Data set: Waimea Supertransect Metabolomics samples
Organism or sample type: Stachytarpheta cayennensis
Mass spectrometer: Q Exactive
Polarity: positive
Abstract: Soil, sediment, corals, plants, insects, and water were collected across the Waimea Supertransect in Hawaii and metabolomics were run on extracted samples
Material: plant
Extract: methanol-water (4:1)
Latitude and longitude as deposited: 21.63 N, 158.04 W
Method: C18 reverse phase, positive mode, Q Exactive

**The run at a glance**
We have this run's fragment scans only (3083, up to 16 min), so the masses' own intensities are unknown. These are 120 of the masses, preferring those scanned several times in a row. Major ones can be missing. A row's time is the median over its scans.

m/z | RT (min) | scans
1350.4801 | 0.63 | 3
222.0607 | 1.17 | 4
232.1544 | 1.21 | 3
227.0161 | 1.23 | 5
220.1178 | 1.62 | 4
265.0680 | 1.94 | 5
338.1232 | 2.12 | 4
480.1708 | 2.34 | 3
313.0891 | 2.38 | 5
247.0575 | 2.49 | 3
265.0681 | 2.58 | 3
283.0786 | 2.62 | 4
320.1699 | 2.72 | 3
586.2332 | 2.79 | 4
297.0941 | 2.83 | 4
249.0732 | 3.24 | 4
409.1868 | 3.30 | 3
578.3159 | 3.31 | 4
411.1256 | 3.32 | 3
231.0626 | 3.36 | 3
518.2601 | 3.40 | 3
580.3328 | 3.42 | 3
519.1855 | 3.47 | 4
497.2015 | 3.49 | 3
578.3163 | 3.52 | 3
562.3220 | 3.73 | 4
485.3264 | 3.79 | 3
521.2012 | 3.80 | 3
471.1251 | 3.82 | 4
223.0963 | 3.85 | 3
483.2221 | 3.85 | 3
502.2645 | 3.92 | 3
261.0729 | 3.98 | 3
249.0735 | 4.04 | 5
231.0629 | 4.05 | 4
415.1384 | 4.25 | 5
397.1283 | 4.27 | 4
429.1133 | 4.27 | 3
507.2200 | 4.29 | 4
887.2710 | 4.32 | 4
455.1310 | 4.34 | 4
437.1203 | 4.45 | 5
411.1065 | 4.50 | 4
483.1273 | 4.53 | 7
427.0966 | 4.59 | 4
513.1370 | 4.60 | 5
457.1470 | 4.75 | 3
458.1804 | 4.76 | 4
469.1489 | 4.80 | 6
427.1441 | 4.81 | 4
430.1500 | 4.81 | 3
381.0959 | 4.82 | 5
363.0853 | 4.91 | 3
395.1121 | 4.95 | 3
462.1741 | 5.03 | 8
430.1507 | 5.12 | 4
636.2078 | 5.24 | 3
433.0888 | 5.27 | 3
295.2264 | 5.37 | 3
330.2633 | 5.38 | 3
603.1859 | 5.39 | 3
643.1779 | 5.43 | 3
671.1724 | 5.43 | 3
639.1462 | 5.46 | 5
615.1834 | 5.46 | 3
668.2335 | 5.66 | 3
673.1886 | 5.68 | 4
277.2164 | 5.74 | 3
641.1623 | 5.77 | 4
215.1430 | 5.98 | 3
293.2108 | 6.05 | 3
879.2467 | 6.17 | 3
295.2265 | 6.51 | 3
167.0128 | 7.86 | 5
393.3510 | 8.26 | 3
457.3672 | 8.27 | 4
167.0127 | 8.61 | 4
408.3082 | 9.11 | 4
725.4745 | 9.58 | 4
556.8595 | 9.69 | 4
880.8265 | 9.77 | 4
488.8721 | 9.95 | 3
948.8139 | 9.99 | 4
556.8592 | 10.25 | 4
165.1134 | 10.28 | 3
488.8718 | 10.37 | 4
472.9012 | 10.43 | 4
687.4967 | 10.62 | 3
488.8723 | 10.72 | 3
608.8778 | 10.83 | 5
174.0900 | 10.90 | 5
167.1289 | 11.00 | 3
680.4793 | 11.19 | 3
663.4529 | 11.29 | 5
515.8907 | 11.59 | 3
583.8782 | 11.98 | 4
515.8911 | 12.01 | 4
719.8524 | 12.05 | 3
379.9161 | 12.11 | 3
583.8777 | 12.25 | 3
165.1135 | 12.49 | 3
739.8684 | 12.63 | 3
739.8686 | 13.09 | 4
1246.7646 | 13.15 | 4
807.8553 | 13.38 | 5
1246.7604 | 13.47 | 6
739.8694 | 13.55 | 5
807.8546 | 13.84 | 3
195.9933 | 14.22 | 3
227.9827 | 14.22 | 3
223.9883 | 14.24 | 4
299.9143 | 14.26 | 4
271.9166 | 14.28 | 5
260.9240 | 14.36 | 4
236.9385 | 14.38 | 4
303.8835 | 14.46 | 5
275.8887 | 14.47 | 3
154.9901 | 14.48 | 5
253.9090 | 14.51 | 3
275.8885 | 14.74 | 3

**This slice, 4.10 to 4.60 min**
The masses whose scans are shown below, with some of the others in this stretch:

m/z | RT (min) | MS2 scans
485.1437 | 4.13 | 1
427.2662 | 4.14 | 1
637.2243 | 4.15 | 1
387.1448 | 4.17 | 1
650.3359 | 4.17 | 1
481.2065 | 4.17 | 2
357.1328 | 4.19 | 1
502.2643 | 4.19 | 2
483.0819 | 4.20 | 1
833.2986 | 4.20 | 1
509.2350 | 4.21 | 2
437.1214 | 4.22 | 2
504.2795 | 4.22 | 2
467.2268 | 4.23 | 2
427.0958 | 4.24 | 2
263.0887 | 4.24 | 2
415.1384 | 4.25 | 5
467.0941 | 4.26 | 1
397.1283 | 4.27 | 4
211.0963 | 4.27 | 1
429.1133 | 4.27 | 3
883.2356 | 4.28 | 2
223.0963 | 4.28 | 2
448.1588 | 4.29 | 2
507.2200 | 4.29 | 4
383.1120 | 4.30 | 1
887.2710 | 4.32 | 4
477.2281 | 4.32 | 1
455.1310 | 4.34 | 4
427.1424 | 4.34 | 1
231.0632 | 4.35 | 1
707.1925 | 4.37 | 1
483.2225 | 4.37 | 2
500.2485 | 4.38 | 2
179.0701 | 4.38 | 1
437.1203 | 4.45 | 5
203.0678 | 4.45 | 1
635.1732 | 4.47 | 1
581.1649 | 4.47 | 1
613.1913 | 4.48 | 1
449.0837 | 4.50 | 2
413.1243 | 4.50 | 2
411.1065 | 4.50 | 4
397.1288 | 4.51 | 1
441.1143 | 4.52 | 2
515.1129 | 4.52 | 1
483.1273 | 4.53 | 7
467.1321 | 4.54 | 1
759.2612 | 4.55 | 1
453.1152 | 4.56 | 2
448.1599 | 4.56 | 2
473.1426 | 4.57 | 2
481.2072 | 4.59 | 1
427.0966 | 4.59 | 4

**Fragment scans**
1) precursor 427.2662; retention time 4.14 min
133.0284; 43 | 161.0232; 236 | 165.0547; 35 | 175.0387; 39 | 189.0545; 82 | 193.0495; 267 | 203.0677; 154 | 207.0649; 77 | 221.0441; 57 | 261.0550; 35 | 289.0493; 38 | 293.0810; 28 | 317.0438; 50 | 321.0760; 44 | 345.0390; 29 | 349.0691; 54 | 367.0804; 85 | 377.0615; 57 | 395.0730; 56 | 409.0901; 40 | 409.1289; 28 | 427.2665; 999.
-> Formula candidates: C21H40NaO7+ 0.10.

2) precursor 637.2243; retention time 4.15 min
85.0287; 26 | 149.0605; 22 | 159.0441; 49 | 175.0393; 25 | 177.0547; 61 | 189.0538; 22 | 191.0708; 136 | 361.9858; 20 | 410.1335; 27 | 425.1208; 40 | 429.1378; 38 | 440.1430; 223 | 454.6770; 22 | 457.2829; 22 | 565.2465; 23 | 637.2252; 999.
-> Ion formula probably C32H38NaO12+.
Peak assignments:
- 637.2252 = C32H38NaO12+ precursor
- 429.1378 = C17H26NaO11+
- 425.1208 = C21H22NaO8+
- 410.1335 = C21H23NaO7+•
- 191.0708 = C11H11O3+
- 177.0547 = C10H9O3+
- 175.0393 = C10H7O3+
- 159.0441 = C10H7O2+
- 149.0605 = C9H9O2+
- 85.0287 = C4H5O2+

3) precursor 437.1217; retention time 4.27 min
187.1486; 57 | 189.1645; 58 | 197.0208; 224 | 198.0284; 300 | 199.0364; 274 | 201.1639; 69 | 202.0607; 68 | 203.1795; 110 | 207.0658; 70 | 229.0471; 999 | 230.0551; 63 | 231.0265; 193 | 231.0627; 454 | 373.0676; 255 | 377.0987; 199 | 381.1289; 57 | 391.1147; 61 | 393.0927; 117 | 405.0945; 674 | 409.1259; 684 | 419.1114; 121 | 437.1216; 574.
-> Likely formula C22H22O8 ([M+Na]+, ion C22H22NaO8+).
Peak assignments:
- 437.1216 = C22H22NaO8+ precursor
- 419.1114 = C22H20NaO7+ (H2O lost)
- 409.1259 = C21H22NaO7+ (CO lost)
- 405.0945 = C21H18NaO7+ (CH4O lost)
- 391.1147 = C21H20NaO6+ (CH2O2 lost)
- 231.0627 = C11H12NaO4+
- 231.0265 = C10H8NaO5+
- 229.0471 = C11H10NaO4+
- 207.0658 = C11H11O4+
- 199.0364 = C10H8NaO3+
- 198.0284 = C10H7NaO3+•
- 197.0208 = C10H6NaO3+
- 187.1486 = C14H19+

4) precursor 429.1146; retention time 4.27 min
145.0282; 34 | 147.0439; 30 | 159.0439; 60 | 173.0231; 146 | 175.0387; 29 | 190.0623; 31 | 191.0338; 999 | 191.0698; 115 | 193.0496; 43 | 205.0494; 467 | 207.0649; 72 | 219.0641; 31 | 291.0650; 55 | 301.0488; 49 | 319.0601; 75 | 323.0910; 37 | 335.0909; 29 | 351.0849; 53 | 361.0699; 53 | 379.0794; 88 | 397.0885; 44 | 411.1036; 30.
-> Reads as metal adduct ion.

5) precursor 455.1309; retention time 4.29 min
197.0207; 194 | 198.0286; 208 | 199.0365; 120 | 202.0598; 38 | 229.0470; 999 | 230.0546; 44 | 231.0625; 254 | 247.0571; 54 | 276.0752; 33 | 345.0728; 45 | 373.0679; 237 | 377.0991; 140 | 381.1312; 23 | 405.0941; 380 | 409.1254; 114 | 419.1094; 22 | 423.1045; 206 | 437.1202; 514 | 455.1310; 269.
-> Ion formula probably C22H24NaO9+.
Peak assignments:
- 455.1310 = C22H24NaO9+ precursor
- 437.1202 = C22H22NaO8+ (H2O lost)
- 423.1045 = C21H20NaO8+ (CH4O lost)
- 409.1254 = C21H22NaO7+ (CH2O2 lost)
- 377.0991 = C20H18NaO6+ (C2H6O3 lost)
- 231.0625 = C11H12NaO4+
- 229.0470 = C11H10NaO4+
- 199.0365 = C10H8NaO3+
- 198.0286 = C10H7NaO3+•
- 197.0207 = C10H6NaO3+

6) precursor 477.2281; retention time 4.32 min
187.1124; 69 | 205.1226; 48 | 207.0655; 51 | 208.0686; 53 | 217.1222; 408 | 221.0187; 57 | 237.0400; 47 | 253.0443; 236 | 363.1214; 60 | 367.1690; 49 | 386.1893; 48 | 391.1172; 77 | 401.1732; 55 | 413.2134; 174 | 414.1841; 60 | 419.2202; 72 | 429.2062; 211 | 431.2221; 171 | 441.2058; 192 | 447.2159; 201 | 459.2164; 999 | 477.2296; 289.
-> Mass differences fit CH2O2 + H2O to 413.2134. Formula candidates: C29H33O6+ 0.65. Assuming C29H33O6+: assigned product ions: 459.2164 C29H31O5+, 447.2159 C28H31O5+, 441.2058 C29H29O4+, 431.2221 C28H31O4+, 429.2062 C28H29O4+, 391.1172 C23H19O6+, 367.1690 C26H23O2+, 237.0400 C11H9O6+, 217.1222 C14H17O2+, 207.0655 C11H11O4+, 205.1226 C13H17O2+, 187.1124 C13H15O+.

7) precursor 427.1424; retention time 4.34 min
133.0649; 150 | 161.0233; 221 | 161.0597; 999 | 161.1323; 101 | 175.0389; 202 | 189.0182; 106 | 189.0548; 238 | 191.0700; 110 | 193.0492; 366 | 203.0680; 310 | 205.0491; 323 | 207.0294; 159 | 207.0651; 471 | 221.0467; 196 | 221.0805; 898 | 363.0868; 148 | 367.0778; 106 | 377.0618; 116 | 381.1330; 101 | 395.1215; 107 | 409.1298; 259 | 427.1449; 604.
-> Low-mass fragments fit 161.1323 C12H17+.

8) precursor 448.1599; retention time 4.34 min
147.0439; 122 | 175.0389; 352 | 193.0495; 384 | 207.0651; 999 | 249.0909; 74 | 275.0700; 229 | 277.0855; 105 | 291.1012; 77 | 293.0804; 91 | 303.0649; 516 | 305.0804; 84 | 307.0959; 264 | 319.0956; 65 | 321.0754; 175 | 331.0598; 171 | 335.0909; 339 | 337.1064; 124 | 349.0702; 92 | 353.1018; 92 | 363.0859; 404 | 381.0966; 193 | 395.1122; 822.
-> Likely formula C22H22O9 ([M+NH4]+, ion C22H26NO9+). Another ion of the same compound would help confirm this.
Peak assignments:
- 395.1122 = C22H19O7+ (2 H2O + NH3 lost)
- 381.0966 = C21H17O7+
- 363.0859 = C21H15O6+
- 353.1018 = C20H17O6+
- 349.0702 = C20H13O6+
- 337.1064 = C20H17O5+
- 335.0909 = C20H15O5+
- 331.0598 = C20H11O5+
- 321.0754 = C19H13O5+
- 307.0959 = C19H15O4+
- 305.0804 = C19H13O4+
- 303.0649 = C19H11O4+
- 291.1012 = C19H15O3+
- 249.0909 = C17H13O2+ (C5H13NO7 lost)
- 207.0651 = C11H11O4+
- 193.0495 = C10H9O4+
- 175.0389 = C10H7O3+
- 147.0439 = C9H7O2+

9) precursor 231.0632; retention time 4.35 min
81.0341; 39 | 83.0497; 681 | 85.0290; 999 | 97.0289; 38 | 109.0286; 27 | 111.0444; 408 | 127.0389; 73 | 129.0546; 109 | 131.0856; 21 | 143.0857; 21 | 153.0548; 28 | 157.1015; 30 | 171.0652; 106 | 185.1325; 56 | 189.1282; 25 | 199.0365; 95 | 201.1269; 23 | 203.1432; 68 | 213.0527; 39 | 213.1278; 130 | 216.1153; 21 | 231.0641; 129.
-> Ion formula probably C11H12NaO4+. A better scan would help confirm this.
Peak assignments:
- 231.0641 = C11H12NaO4+ precursor
- 199.0365 = C10H8NaO3+ (CH4O lost)
- 171.0652 = C8H11O4+ (C3HNa lost)
- 129.0546 = C6H9O3+ (C5H3NaO lost)
- 127.0389 = C6H7O3+ (C5H5NaO lost)
- 111.0444 = C6H7O2+ (C5H5NaO2 lost)
- 85.0290 = C4H5O2+ (C7H7NaO2 lost)
- 83.0497 = C5H7O+ (C6H5NaO3 lost)

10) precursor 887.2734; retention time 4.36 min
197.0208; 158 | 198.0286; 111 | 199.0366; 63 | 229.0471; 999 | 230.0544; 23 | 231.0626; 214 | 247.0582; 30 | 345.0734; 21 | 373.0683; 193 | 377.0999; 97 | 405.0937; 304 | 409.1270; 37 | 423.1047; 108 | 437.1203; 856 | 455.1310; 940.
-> Ion formula probably C44H48NaO18+.
Peak assignments:
- 455.1310 = C22H24NaO9+
- 437.1203 = C22H22NaO8+
- 423.1047 = C21H20NaO8+
- 405.0937 = C21H18NaO7+
- 377.0999 = C20H18NaO6+
- 373.0683 = C20H14NaO6+
- 231.0626 = C11H12NaO4+
- 229.0471 = C11H10NaO4+
- 199.0366 = C10H8NaO3+
- 198.0286 = C10H7NaO3+•
- 197.0208 = C10H6NaO3+

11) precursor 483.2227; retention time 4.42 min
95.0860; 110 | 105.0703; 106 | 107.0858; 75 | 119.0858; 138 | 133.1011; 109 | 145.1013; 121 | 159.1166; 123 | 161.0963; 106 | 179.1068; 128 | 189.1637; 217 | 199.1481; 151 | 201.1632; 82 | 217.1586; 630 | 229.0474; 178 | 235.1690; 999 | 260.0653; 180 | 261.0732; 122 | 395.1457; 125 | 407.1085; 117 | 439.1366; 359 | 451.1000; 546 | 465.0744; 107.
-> Ion formula probably C24H35O10+. Another ion of the same compound would help confirm this.
Peak assignments:
- 235.1690 = C15H23O2+
- 217.1586 = C15H21O+
- 201.1632 = C15H21+
- 199.1481 = C15H19+
- 189.1637 = C14H21+
- 179.1068 = C11H15O2+
- 161.0963 = C11H13O+
- 159.1166 = C12H15+
- 145.1013 = C11H13+
- 133.1011 = C10H13+
- 119.0858 = C9H11+
- 107.0858 = C8H11+
- 105.0703 = C8H9+
- 95.0860 = C7H11+

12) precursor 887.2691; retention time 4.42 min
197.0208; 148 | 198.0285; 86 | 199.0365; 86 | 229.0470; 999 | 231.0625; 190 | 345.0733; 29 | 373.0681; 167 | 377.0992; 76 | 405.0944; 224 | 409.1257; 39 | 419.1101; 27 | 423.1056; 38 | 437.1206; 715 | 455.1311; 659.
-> Ion formula probably C44H48NaO18+.
Peak assignments:
- 455.1311 = C22H24NaO9+
- 437.1206 = C22H22NaO8+
- 405.0944 = C21H18NaO7+
- 377.0992 = C20H18NaO6+
- 373.0681 = C20H14NaO6+
- 231.0625 = C11H12NaO4+
- 229.0470 = C11H10NaO4+
- 199.0365 = C10H8NaO3+
- 197.0208 = C10H6NaO3+

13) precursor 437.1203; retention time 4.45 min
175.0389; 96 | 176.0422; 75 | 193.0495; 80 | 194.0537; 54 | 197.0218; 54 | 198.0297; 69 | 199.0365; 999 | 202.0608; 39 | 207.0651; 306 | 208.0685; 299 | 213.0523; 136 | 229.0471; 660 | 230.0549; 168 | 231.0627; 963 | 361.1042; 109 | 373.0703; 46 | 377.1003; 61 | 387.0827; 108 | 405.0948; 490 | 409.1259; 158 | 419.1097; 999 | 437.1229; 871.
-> Likely formula C22H22O8 ([M+Na]+, ion C22H22NaO8+).
Peak assignments:
- 437.1229 = C22H22NaO8+ precursor
- 419.1097 = C22H20NaO7+ (H2O lost)
- 409.1259 = C21H22NaO7+ (CO lost)
- 405.0948 = C21H18NaO7+ (CH4O lost)
- 377.1003 = C20H18NaO6+ (C2H4O2 lost)
- 361.1042 = C20H18NaO5+ (C2H4O3 lost)
- 231.0627 = C11H12NaO4+
- 230.0549 = C11H11NaO4+•
- 229.0471 = C11H10NaO4+
- 213.0523 = C11H10NaO3+
- 207.0651 = C11H11O4+
- 199.0365 = C10H8NaO3+
- 197.0218 = C10H6NaO3+
- 193.0495 = C10H9O4+
- 175.0389 = C10H7O3+

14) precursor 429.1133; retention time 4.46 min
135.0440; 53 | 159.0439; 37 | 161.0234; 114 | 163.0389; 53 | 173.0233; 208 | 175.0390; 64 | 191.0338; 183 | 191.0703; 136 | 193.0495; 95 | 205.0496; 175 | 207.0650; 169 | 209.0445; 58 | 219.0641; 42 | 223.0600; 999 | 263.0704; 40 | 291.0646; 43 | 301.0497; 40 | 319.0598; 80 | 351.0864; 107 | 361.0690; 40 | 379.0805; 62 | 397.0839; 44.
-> Reads as metal adduct ion.

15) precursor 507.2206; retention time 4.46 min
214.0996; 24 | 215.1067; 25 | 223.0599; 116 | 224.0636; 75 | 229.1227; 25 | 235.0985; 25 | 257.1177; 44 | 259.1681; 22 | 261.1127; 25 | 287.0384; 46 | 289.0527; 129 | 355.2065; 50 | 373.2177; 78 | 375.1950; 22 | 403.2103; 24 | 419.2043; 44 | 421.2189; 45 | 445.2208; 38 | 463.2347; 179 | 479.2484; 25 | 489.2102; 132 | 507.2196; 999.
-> Ion formula probably C24H36NaO10+. A better scan would help confirm this.
Peak assignments:
- 507.2196 = C24H36NaO10+ precursor
- 489.2102 = C24H34NaO9+ (H2O lost)
- 445.2208 = C23H34NaO7+ (CH2O3 lost)
- 421.2189 = C21H34NaO7+ (C3H2O3 lost)
- 419.2043 = C21H32NaO7+ (C3H4O3 lost)
- 403.2103 = C21H32NaO6+ (C3H4O4 lost)
- 289.0527 = C9H14NaO9+
- 287.0384 = C9H12NaO9+
- 261.1127 = C15H17O4+
- 259.1681 = C15H24NaO2+
- 257.1177 = C16H17O3+
- 229.1227 = C15H17O2+
- 223.0599 = C11H11O5+
- 215.1067 = C14H15O2+
- 214.0996 = C14H14O2+•

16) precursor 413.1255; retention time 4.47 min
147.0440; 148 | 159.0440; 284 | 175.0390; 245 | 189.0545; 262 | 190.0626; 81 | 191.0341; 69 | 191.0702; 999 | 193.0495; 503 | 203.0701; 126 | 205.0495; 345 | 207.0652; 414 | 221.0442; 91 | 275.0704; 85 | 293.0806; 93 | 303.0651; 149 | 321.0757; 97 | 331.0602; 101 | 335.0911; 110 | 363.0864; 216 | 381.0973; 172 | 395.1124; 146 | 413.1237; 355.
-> Formula candidates: C21H22N2O5P+ 0.11.

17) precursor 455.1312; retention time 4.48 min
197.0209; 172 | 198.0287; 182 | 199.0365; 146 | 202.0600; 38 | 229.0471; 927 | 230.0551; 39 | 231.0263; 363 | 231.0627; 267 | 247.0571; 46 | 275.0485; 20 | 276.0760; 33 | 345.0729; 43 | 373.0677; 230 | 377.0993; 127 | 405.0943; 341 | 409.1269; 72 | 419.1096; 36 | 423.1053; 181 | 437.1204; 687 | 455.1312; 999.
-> Ion formula probably C22H24NaO9+.
Peak assignments:
- 455.1312 = C22H24NaO9+ precursor
- 437.1204 = C22H22NaO8+ (H2O lost)
- 423.1053 = C21H20NaO8+ (CH4O lost)
- 409.1269 = C21H22NaO7+ (CH2O2 lost)
- 377.0993 = C20H18NaO6+ (C2H6O3 lost)
- 247.0571 = C11H12NaO5+
- 231.0627 = C11H12NaO4+
- 231.0263 = C10H8NaO5+
- 229.0471 = C11H10NaO4+
- 199.0365 = C10H8NaO3+
- 198.0287 = C10H7NaO3+•
- 197.0209 = C10H6NaO3+

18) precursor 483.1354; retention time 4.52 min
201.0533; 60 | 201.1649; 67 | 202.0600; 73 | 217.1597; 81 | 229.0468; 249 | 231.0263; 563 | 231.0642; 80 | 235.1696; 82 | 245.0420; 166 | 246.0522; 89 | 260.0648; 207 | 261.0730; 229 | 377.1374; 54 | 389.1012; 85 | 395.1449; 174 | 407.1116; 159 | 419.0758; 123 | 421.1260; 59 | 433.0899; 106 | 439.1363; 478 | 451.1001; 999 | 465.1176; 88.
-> Not annotated.

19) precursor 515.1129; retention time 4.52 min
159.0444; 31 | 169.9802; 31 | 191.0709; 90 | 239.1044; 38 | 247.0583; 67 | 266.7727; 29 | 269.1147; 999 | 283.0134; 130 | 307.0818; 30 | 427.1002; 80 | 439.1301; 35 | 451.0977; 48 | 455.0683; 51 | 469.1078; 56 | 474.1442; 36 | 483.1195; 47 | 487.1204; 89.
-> Unknown.

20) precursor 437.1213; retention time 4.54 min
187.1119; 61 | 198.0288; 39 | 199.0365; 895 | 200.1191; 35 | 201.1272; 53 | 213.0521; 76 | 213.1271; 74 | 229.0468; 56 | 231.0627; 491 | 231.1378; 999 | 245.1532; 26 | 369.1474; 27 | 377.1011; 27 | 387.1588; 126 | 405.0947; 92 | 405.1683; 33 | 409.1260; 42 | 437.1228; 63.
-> Likely formula C22H22O8 ([M+Na]+, ion C22H22NaO8+).
Peak assignments:
- 437.1228 = C22H22NaO8+ precursor
- 409.1260 = C21H22NaO7+ (CO lost)
- 405.0947 = C21H18NaO7+ (CH4O lost)
- 231.1378 = C15H19O2+
- 231.0627 = C11H12NaO4+
- 229.0468 = C11H10NaO4+
- 213.1271 = C15H17O+
- 213.0521 = C11H10NaO3+
- 201.1272 = C14H17O+
- 199.0365 = C10H8NaO3+
- 187.1119 = C13H15O+

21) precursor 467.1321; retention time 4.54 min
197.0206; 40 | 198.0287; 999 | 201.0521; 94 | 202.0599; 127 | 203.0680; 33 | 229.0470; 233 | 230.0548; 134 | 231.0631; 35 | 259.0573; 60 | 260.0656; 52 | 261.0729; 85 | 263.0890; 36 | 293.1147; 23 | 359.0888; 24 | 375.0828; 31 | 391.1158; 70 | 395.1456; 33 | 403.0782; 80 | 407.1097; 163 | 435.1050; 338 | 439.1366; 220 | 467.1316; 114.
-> Ion formula probably C23H24NaO9+. A better scan would help confirm this.
Peak assignments:
- 467.1316 = C23H24NaO9+ precursor
- 439.1366 = C22H24NaO8+ (CO lost)
- 435.1050 = C22H20NaO8+ (CH4O lost)
- 407.1097 = C21H20NaO7+ (C2H4O2 lost)
- 391.1158 = C21H20NaO6+ (C2H4O3 lost)
- 261.0729 = C12H14NaO5+
- 259.0573 = C12H12NaO5+
- 230.0548 = C11H11NaO4+•
- 229.0470 = C11H10NaO4+
- 202.0599 = C10H11NaO3+•
- 201.0521 = C10H10NaO3+
- 198.0287 = C10H7NaO3+•

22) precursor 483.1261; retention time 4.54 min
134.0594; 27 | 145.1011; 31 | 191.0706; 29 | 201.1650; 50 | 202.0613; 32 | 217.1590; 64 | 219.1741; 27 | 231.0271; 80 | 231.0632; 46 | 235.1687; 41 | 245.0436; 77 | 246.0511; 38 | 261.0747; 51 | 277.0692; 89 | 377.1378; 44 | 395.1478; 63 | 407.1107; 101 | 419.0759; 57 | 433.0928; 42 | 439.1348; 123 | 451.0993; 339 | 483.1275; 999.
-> Likely formula C23H24O10 ([M+Na]+, ion C23H24NaO10+). A better scan would help confirm this.
Peak assignments:
- 483.1275 = C23H24NaO10+ precursor
- 451.0993 = C22H20NaO9+ (CH4O lost)
- 407.1107 = C21H20NaO7+ (C2H4O3 lost)
- 395.1478 = C21H24NaO6+ (C2O4 lost)
- 377.1378 = C21H22NaO5+ (C2H2O5 lost)
- 277.0692 = C12H14NaO6+
- 261.0747 = C12H14NaO5+
- 246.0511 = C11H11NaO5+•
- 231.0632 = C11H12NaO4+
- 231.0271 = C10H8NaO5+
- 217.1590 = C15H21O+
- 201.1650 = C15H21+
- 191.0706 = C11H11O3+
- 145.1011 = C11H13+

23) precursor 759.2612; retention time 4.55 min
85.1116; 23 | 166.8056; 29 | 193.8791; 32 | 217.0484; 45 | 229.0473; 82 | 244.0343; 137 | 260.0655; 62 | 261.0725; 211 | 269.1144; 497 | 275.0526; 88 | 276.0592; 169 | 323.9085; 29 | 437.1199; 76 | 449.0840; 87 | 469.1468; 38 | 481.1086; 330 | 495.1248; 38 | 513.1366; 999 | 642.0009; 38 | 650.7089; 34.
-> Unknown.

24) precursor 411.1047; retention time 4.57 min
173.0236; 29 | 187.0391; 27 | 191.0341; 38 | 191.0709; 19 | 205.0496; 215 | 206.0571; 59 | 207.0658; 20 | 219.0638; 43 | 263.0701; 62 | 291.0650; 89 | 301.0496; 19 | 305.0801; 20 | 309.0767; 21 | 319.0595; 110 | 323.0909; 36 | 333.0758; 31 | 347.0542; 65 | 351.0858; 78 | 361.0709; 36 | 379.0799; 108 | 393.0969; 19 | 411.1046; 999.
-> Mass differences fit CH4O to 379.0799. Formula candidates: C20H20NaO8+ 0.71. If right, neutral C20H20O8, [M+Na]+. Assuming C20H20NaO8+: assigned product ions: 379.0799 C19H16NaO7+, 351.0858 C20H15O6+, 333.0758 C20H13O5+, 323.0909 C19H15O5+, 319.0595 C19H11O5+, 309.0767 C18H13O5+, 291.0650 C18H11O4+, 263.0701 C17H11O3+, 219.0638 C10H12NaO4+, 207.0658 C11H11O4+, 205.0496 C11H9O4+, 191.0709 C11H11O3+, 191.0341 C10H7O4+, 187.0391 C11H7O3+.

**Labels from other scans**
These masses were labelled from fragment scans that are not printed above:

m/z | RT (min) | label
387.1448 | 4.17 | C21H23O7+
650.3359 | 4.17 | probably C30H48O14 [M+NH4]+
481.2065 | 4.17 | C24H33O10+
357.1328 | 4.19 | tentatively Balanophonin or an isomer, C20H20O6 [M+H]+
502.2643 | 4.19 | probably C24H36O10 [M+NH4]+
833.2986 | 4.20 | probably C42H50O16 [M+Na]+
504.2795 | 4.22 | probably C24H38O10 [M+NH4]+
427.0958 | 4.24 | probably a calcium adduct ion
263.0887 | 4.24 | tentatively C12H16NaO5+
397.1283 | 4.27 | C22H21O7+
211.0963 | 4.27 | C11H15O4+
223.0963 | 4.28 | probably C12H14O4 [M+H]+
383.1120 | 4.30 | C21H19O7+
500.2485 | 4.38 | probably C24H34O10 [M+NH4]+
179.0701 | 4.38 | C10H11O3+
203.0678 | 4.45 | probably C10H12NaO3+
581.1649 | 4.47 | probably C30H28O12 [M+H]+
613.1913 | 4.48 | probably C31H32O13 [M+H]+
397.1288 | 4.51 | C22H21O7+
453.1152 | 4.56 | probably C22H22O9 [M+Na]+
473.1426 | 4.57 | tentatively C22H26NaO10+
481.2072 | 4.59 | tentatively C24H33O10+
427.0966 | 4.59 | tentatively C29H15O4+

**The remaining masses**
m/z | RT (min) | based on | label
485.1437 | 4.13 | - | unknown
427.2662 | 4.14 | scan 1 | unknown
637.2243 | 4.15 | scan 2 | tentatively C32H38NaO12+
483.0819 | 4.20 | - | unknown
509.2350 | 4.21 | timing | probably [M+Na]+ of the molecule that gives 504.2795 (C24H38O10)
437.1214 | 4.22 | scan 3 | probably C22H22O8 [M+Na]+
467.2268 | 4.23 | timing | probably [M+H-H2O]+ of the molecule that gives 502.2643 (C24H36O10)
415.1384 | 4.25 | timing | probably [M+H]+ of the molecule that gives 437.1214 (C22H22O8)
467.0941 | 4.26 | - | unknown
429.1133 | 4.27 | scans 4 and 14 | probably a metal adduct ion
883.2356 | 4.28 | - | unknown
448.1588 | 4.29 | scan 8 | probably C22H22O9 [M+NH4]+
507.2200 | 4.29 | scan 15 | tentatively C24H36NaO10+
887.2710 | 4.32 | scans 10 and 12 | tentatively C44H48NaO18+
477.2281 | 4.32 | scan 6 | unknown
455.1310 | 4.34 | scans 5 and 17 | tentatively C22H24NaO9+
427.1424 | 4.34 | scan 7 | unknown
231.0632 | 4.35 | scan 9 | tentatively C11H12NaO4+
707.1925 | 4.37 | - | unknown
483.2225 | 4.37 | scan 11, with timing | probably [M+H]+ of the molecule that gives 500.2485 (C24H34O10)
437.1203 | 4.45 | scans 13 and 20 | probably C22H22O8 [M+Na]+
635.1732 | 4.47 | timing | probably [M+Na]+ of the molecule that gives 613.1913 (C31H32O13)
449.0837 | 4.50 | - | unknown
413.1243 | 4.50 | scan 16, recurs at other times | unknown (perhaps background, or a peak's tail)
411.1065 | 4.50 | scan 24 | unknown
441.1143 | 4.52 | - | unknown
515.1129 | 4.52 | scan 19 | unknown
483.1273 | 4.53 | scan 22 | probably C23H24O10 [M+Na]+
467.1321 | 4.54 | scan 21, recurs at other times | tentatively C23H24NaO9+ (perhaps background, or a peak's tail)
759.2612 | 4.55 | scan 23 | unknown
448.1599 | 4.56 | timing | probably [M+NH4]+ of the molecule that gives 453.1152 (C22H22O9)

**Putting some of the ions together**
- At 4.19 min, 2 masses probably come from one molecule, C24H36O10: 502.2643 [M+NH4]+ and 467.2268 [M+H-H2O]+.
- At 4.22 min, 2 masses probably come from one molecule, C22H22O8: 437.1214 [M+Na]+ and 415.1384 [M+H]+.
- At 4.22 min, 2 masses probably come from one molecule, C24H38O10: 504.2795 [M+NH4]+ and 509.2350 [M+Na]+.
- At 4.38 min, 2 masses probably come from one molecule, C24H34O10: 500.2485 [M+NH4]+ and 483.2225 [M+H]+.
- At 4.48 min, 2 masses probably come from one molecule, C31H32O13: 613.1913 [M+H]+ and 635.1732 [M+Na]+.
- At 4.56 min, 2 masses probably come from one molecule, C22H22O9: 453.1152 [M+Na]+ and 448.1599 [M+NH4]+.